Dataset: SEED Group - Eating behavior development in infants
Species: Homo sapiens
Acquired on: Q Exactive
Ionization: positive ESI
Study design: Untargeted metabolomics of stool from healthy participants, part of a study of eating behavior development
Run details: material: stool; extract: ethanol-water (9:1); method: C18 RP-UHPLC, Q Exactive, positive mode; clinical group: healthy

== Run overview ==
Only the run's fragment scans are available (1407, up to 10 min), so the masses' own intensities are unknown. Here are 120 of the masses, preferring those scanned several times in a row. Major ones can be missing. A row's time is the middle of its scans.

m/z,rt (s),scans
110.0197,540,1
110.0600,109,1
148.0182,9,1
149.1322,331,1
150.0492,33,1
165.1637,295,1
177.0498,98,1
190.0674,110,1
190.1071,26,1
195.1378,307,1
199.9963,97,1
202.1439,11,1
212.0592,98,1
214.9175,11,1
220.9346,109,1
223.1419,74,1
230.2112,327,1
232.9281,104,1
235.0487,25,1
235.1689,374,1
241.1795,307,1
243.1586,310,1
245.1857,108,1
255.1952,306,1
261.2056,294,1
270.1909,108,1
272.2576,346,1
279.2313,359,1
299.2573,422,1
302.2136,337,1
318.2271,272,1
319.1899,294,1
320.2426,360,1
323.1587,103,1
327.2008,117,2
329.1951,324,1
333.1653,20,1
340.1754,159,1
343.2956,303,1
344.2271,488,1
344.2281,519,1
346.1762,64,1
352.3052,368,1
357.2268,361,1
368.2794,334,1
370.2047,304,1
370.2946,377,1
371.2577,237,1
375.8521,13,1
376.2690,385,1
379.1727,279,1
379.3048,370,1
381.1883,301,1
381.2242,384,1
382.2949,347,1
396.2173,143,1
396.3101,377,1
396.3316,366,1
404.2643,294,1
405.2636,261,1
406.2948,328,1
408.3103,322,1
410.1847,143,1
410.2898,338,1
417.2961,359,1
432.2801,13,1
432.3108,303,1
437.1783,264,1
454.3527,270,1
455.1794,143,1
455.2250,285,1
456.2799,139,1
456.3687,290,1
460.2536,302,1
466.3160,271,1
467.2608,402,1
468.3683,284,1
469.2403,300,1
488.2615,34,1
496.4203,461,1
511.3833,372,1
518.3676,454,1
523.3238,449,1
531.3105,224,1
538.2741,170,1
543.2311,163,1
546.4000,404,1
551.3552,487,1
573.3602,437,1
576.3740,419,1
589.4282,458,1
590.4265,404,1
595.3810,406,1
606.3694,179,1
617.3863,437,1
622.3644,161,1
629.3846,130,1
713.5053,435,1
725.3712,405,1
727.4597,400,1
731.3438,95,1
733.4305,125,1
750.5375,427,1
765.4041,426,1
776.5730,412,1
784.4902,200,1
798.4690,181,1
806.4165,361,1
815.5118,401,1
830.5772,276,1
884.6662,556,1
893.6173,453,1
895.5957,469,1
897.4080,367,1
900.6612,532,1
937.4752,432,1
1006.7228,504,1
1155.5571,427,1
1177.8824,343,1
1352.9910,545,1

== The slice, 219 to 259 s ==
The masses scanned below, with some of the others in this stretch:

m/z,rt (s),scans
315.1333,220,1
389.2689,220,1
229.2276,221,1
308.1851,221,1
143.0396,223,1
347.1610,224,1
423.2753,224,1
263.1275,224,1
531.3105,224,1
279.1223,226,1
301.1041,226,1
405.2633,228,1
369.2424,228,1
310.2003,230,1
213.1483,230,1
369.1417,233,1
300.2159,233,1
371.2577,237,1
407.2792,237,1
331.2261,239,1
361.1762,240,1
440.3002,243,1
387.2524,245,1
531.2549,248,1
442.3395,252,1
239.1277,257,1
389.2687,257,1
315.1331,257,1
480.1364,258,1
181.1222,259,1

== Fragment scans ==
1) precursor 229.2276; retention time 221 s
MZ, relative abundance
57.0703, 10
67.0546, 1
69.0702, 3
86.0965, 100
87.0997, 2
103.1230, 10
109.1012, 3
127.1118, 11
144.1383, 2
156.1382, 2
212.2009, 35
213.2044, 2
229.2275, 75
Level 2: C13H28N2O | [M+H]+ | CCCCCCCC(=O)NCCCCCN No standard was run, so an isomer is possible.

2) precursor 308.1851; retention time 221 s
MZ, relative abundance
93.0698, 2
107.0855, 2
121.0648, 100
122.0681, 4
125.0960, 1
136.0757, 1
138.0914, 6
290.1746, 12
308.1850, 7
C17H26NO4+; most likely C17H25NO4 as [M+H]+. No structure assigned. Estimated probability 0.99.
Chance of each structure for C17H25NO4 [M+H]+:
- O=C(O)CCCCCCCC(=O)NCCc1ccc(O)cc1 (in silico) 16%
- something else 84%

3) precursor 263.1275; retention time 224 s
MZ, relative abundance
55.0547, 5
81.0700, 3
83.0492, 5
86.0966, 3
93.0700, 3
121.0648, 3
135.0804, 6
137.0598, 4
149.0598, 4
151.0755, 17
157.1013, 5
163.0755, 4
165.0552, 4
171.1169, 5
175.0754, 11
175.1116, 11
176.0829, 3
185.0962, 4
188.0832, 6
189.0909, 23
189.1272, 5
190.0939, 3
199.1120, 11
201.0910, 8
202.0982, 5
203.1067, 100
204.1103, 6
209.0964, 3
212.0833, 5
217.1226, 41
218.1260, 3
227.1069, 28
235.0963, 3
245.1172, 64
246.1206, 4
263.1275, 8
The ion is C15H19O4+. Estimated probability 1.00.
Chance of each structure for C15H18O4 [M+H]+:
- CC(=CCC1=CC(=O)C(C)=C(C)C1=O)CCC(=O)O 9%
- Cc1c(O)cc(C=CC2(C)CCC(=O)O2)c(O)c1C 8%
- something else 83%

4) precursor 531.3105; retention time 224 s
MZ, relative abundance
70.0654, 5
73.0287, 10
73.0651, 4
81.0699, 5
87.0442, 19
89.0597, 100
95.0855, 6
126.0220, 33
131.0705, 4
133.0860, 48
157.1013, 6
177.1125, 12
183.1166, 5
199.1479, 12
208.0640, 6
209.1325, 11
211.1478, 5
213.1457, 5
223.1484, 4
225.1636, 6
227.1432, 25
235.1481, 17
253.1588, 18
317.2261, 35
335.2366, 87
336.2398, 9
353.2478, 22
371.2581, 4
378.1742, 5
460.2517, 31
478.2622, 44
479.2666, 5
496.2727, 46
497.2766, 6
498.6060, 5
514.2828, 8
C26H47N2O7S+; most likely C26H43NO7S as [M+NH4]+. No structure assigned. Estimated probability 0.99.
Chance of each structure for C26H43NO7S [M+NH4]+:
- 7-oxo-taurodeoxycholate, CC(CCC(=O)NCCS(=O)(=O)O)C1CCC2C3C(=O)CC4CC(O)CCC4(C)C3CC(O)C12C 45%
- something else 55%

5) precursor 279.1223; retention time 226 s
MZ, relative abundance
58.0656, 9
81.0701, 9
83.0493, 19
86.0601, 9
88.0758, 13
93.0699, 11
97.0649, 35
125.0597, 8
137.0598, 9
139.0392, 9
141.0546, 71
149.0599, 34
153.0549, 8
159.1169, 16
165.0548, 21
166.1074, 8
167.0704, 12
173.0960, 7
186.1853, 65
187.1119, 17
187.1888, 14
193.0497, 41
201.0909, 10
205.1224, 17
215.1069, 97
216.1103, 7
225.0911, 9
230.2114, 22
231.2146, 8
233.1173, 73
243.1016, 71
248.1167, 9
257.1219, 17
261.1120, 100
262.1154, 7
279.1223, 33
The ion is C15H19O5+. Estimated probability 1.00.

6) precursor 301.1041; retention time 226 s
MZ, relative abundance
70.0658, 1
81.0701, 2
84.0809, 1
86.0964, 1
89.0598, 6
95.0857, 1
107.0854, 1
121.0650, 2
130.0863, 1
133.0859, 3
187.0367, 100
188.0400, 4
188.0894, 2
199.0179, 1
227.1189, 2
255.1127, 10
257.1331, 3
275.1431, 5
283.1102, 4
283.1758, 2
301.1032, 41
The ion is C15H18NaO5+. Another ion of the same compound would help confirm this. Estimated probability 0.98.

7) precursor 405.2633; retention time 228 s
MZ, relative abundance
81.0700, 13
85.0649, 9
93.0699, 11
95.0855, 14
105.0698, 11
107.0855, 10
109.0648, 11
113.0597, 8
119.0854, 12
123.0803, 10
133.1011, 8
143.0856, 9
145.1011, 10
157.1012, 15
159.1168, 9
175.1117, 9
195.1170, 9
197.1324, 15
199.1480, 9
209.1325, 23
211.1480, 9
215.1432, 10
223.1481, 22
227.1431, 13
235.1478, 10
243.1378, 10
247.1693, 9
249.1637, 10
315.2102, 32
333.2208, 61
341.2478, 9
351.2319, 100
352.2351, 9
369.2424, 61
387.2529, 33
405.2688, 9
C24H37O5+; most likely C24H36O5 as [M+H]+. No structure assigned. Estimated probability 0.83. Class: Steroids and steroid derivatives.
Chance of each structure for C24H36O5 [M+H]+:
- 12alpha-hydroxy-3,7-diketocholanic acid, CC(CCC(=O)O)C1CCC2C3C(=O)CC4CC(=O)CCC4(C)C3CC(O)C12C 15%
- 3alpha,12alpha-Dihydroxy-6-oxo-5beta-chol-7-en-24-oic Acid, CC(CCC(=O)O)C1CCC2C3=CC(=O)C4CC(O)CCC4(C)C3CC(O)C21C 9%
- 6,7-diketolithocholic acid, CC(CCC(=O)O)C1CCC2C3C(=O)C(=O)C4CC(O)CCC4(C)C3CCC12C 4%
- 3alpha-Hydroxy-1,7-dioxo-5beta-cholan-24-oic Acid, CC(CCC(=O)O)C1CCC2C3C(=O)CC4CC(O)CC(=O)C4(C)C3CCC12C 4%
- 2beta,3beta-Dihydroxy-6-oxo-5alpha-chol-7-en-24-oic acid, CC(CCC(=O)O)C1CCC2C3=CC(=O)C4CC(O)C(O)CC4(C)C3CCC21C 3%
- something else 65%

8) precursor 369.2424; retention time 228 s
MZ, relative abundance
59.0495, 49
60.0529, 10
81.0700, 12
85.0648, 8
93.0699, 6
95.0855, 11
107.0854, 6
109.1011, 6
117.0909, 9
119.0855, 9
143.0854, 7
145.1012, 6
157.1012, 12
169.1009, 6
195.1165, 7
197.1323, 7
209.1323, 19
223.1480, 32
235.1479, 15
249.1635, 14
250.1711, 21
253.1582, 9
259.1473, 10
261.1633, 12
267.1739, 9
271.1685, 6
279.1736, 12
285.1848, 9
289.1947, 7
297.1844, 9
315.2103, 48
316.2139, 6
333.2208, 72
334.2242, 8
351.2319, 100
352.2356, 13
Comes out with scan 7, and the two masses fit one molecule, C24H36O5, as [M+H]+ there and [M+H-2H2O]+ here. That would make the ion C24H33O3+.

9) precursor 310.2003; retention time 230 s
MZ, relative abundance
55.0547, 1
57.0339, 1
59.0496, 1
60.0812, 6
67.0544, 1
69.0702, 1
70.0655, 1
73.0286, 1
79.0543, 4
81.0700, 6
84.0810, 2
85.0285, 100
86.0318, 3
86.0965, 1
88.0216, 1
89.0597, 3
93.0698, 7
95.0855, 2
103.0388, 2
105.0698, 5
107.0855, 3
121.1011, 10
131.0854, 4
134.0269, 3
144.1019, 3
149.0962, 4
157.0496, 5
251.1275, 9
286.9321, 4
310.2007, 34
Level 3: CAR 10:3 | C17H27NO4 | [M+H]+. Double-bond position and branching are not determined.

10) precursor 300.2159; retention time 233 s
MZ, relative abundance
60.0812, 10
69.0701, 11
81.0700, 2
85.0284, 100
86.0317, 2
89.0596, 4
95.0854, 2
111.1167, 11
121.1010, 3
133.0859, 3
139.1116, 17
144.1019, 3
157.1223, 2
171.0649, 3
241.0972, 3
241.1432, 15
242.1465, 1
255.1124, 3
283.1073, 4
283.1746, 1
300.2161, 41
acylcarnitine; CAR 9:1; C16H29NO4; [M+H]+.

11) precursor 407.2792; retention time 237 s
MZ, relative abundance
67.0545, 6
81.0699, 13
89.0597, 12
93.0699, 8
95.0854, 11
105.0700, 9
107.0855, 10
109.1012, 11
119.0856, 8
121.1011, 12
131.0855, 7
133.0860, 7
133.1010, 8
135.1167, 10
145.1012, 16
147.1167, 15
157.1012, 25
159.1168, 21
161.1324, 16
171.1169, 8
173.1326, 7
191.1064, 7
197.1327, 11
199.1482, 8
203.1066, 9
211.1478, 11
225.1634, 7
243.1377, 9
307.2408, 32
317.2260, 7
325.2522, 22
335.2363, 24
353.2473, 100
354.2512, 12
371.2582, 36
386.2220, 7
Formula C24H38O5, ion [M+H]+. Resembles 3-alpha-7-beta-12-keto (CC(CCC(=O)O)C1CCC2C3C(O)CC4CC(O)CCC4(C)C3CC(=O)C12C) but not peak for peak; possibly an isomer.

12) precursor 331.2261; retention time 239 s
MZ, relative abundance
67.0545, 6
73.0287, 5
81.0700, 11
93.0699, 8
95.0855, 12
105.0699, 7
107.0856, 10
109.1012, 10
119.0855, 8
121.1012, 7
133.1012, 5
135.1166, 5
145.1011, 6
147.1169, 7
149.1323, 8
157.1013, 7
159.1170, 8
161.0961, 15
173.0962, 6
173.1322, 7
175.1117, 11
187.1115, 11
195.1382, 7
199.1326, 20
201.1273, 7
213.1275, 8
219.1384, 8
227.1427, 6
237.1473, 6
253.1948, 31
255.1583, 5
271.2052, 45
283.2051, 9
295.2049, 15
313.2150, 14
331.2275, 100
The ion is C21H31O3+. Estimated probability 1.00.

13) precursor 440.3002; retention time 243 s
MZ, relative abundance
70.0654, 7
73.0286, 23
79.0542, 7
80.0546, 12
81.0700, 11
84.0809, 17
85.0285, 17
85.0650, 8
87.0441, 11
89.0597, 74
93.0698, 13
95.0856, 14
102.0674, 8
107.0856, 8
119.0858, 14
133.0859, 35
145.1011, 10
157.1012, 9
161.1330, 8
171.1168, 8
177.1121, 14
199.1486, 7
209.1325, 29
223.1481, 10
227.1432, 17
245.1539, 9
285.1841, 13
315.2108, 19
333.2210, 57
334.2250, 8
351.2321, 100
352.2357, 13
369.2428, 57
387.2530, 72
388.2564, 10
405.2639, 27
C24H42NO6+; most likely C24H38O6 as [M+NH4]+. No structure assigned. Estimated probability 0.94.
Chance of each structure for C24H38O6 [M+NH4]+:
- CC(CCC(=O)O)C1CCC2C3C(=O)C(O)C4CC(O)CCC4(C)C3CC(O)C12C 15%
- CC(CCC(=O)O)C1CCC2C3C(O)CC4CC(=O)C(O)CC4(C)C3CC(O)C12C 3%
- something else 82%

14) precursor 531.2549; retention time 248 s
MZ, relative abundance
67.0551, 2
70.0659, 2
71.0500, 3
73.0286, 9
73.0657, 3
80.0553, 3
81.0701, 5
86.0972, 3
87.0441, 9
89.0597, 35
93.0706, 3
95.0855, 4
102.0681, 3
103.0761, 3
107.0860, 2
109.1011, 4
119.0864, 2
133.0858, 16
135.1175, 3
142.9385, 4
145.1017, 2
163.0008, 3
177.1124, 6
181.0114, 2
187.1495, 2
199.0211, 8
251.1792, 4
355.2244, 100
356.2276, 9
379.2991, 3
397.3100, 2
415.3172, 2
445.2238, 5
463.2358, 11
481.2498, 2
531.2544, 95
C27H40NaO9+; most likely C27H40O9 as [M+Na]+. No structure assigned. Estimated probability 0.91.
Chance of each structure for C27H40O9 [M+Na]+:
- CC12CCC(O)CC1=CCC1C2CCC2(C)C(C(=O)COC3OC(C(=O)O)C(O)C(O)C3O)CCC12 39%
- CC(=O)C1(O)CCC2C3CCC4CC(OC5OC(C(=O)O)C(O)C(O)C5O)=CCC4(C)C3CCC21C 4%
- something else 57%

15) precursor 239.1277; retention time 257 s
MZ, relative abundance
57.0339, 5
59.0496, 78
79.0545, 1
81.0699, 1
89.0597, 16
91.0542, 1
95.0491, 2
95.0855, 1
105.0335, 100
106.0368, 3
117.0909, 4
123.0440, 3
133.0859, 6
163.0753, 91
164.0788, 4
C13H19O4+; most likely C13H18O4 as [M+H]+. No structure assigned. Estimated probability 0.98.
Chance of each structure for C13H18O4 [M+H]+:
- 2-[2-(2-methoxyethoxy)ethoxy]-1-phenylethanone, COCCOCCOCC(=O)c1ccccc1 14%
- 1-(2-hydroxypropoxy)propan-2-yl benzoate, CC(O)COCC(C)OC(=O)c1ccccc1 9%
- something else 77%

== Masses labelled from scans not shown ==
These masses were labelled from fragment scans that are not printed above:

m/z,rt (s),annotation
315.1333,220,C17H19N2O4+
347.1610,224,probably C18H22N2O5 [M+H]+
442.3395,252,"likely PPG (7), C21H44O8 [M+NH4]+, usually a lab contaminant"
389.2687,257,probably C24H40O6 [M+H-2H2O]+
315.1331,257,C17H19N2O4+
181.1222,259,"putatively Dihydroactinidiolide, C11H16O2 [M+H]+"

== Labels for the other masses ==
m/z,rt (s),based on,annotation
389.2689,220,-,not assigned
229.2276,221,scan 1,"putatively CCCCCCCC(=O)NCCCCCN, C13H28N2O [M+H]+"
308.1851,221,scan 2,probably C17H25NO4 [M+H]+
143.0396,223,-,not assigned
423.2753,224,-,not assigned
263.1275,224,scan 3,C15H19O4+
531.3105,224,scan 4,probably C26H43NO7S [M+NH4]+
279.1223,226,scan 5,C15H19O5+
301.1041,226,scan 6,probably C15H18NaO5+
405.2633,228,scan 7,probably C24H36O5 [M+H]+
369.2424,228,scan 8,C24H33O3+
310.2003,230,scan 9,"CAR 10:3, C17H27NO4 [M+H]+"
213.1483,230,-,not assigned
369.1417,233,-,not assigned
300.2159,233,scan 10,"CAR 9:1, C16H29NO4 [M+H]+"
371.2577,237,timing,probably [M+H-2H2O]+ of the molecule that gives 407.2792 (tentatively 3-alpha-7-beta-12-keto or an isomer)
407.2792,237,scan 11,"tentatively 3-alpha-7-beta-12-keto or an isomer, C24H38O5 [M+H]+"
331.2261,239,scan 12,C21H31O3+
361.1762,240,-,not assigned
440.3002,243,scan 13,probably C24H38O6 [M+NH4]+
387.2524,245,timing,probably [M+H-2H2O]+ of the molecule that gives 440.3002 (C24H38O6)
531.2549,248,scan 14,probably C27H40O9 [M+Na]+
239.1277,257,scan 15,probably C13H18O4 [M+H]+
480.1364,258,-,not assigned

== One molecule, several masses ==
- At 237 s, 2 masses probably come from one molecule, tentatively 3-alpha-7-beta-12-keto or an isomer (C24H38O5): 407.2792 [M+H]+ and 371.2577 [M+H-2H2O]+.
- At 243 s, 2 masses probably come from one molecule, C24H38O6: 440.3002 [M+NH4]+ and 387.2524 [M+H-2H2O]+.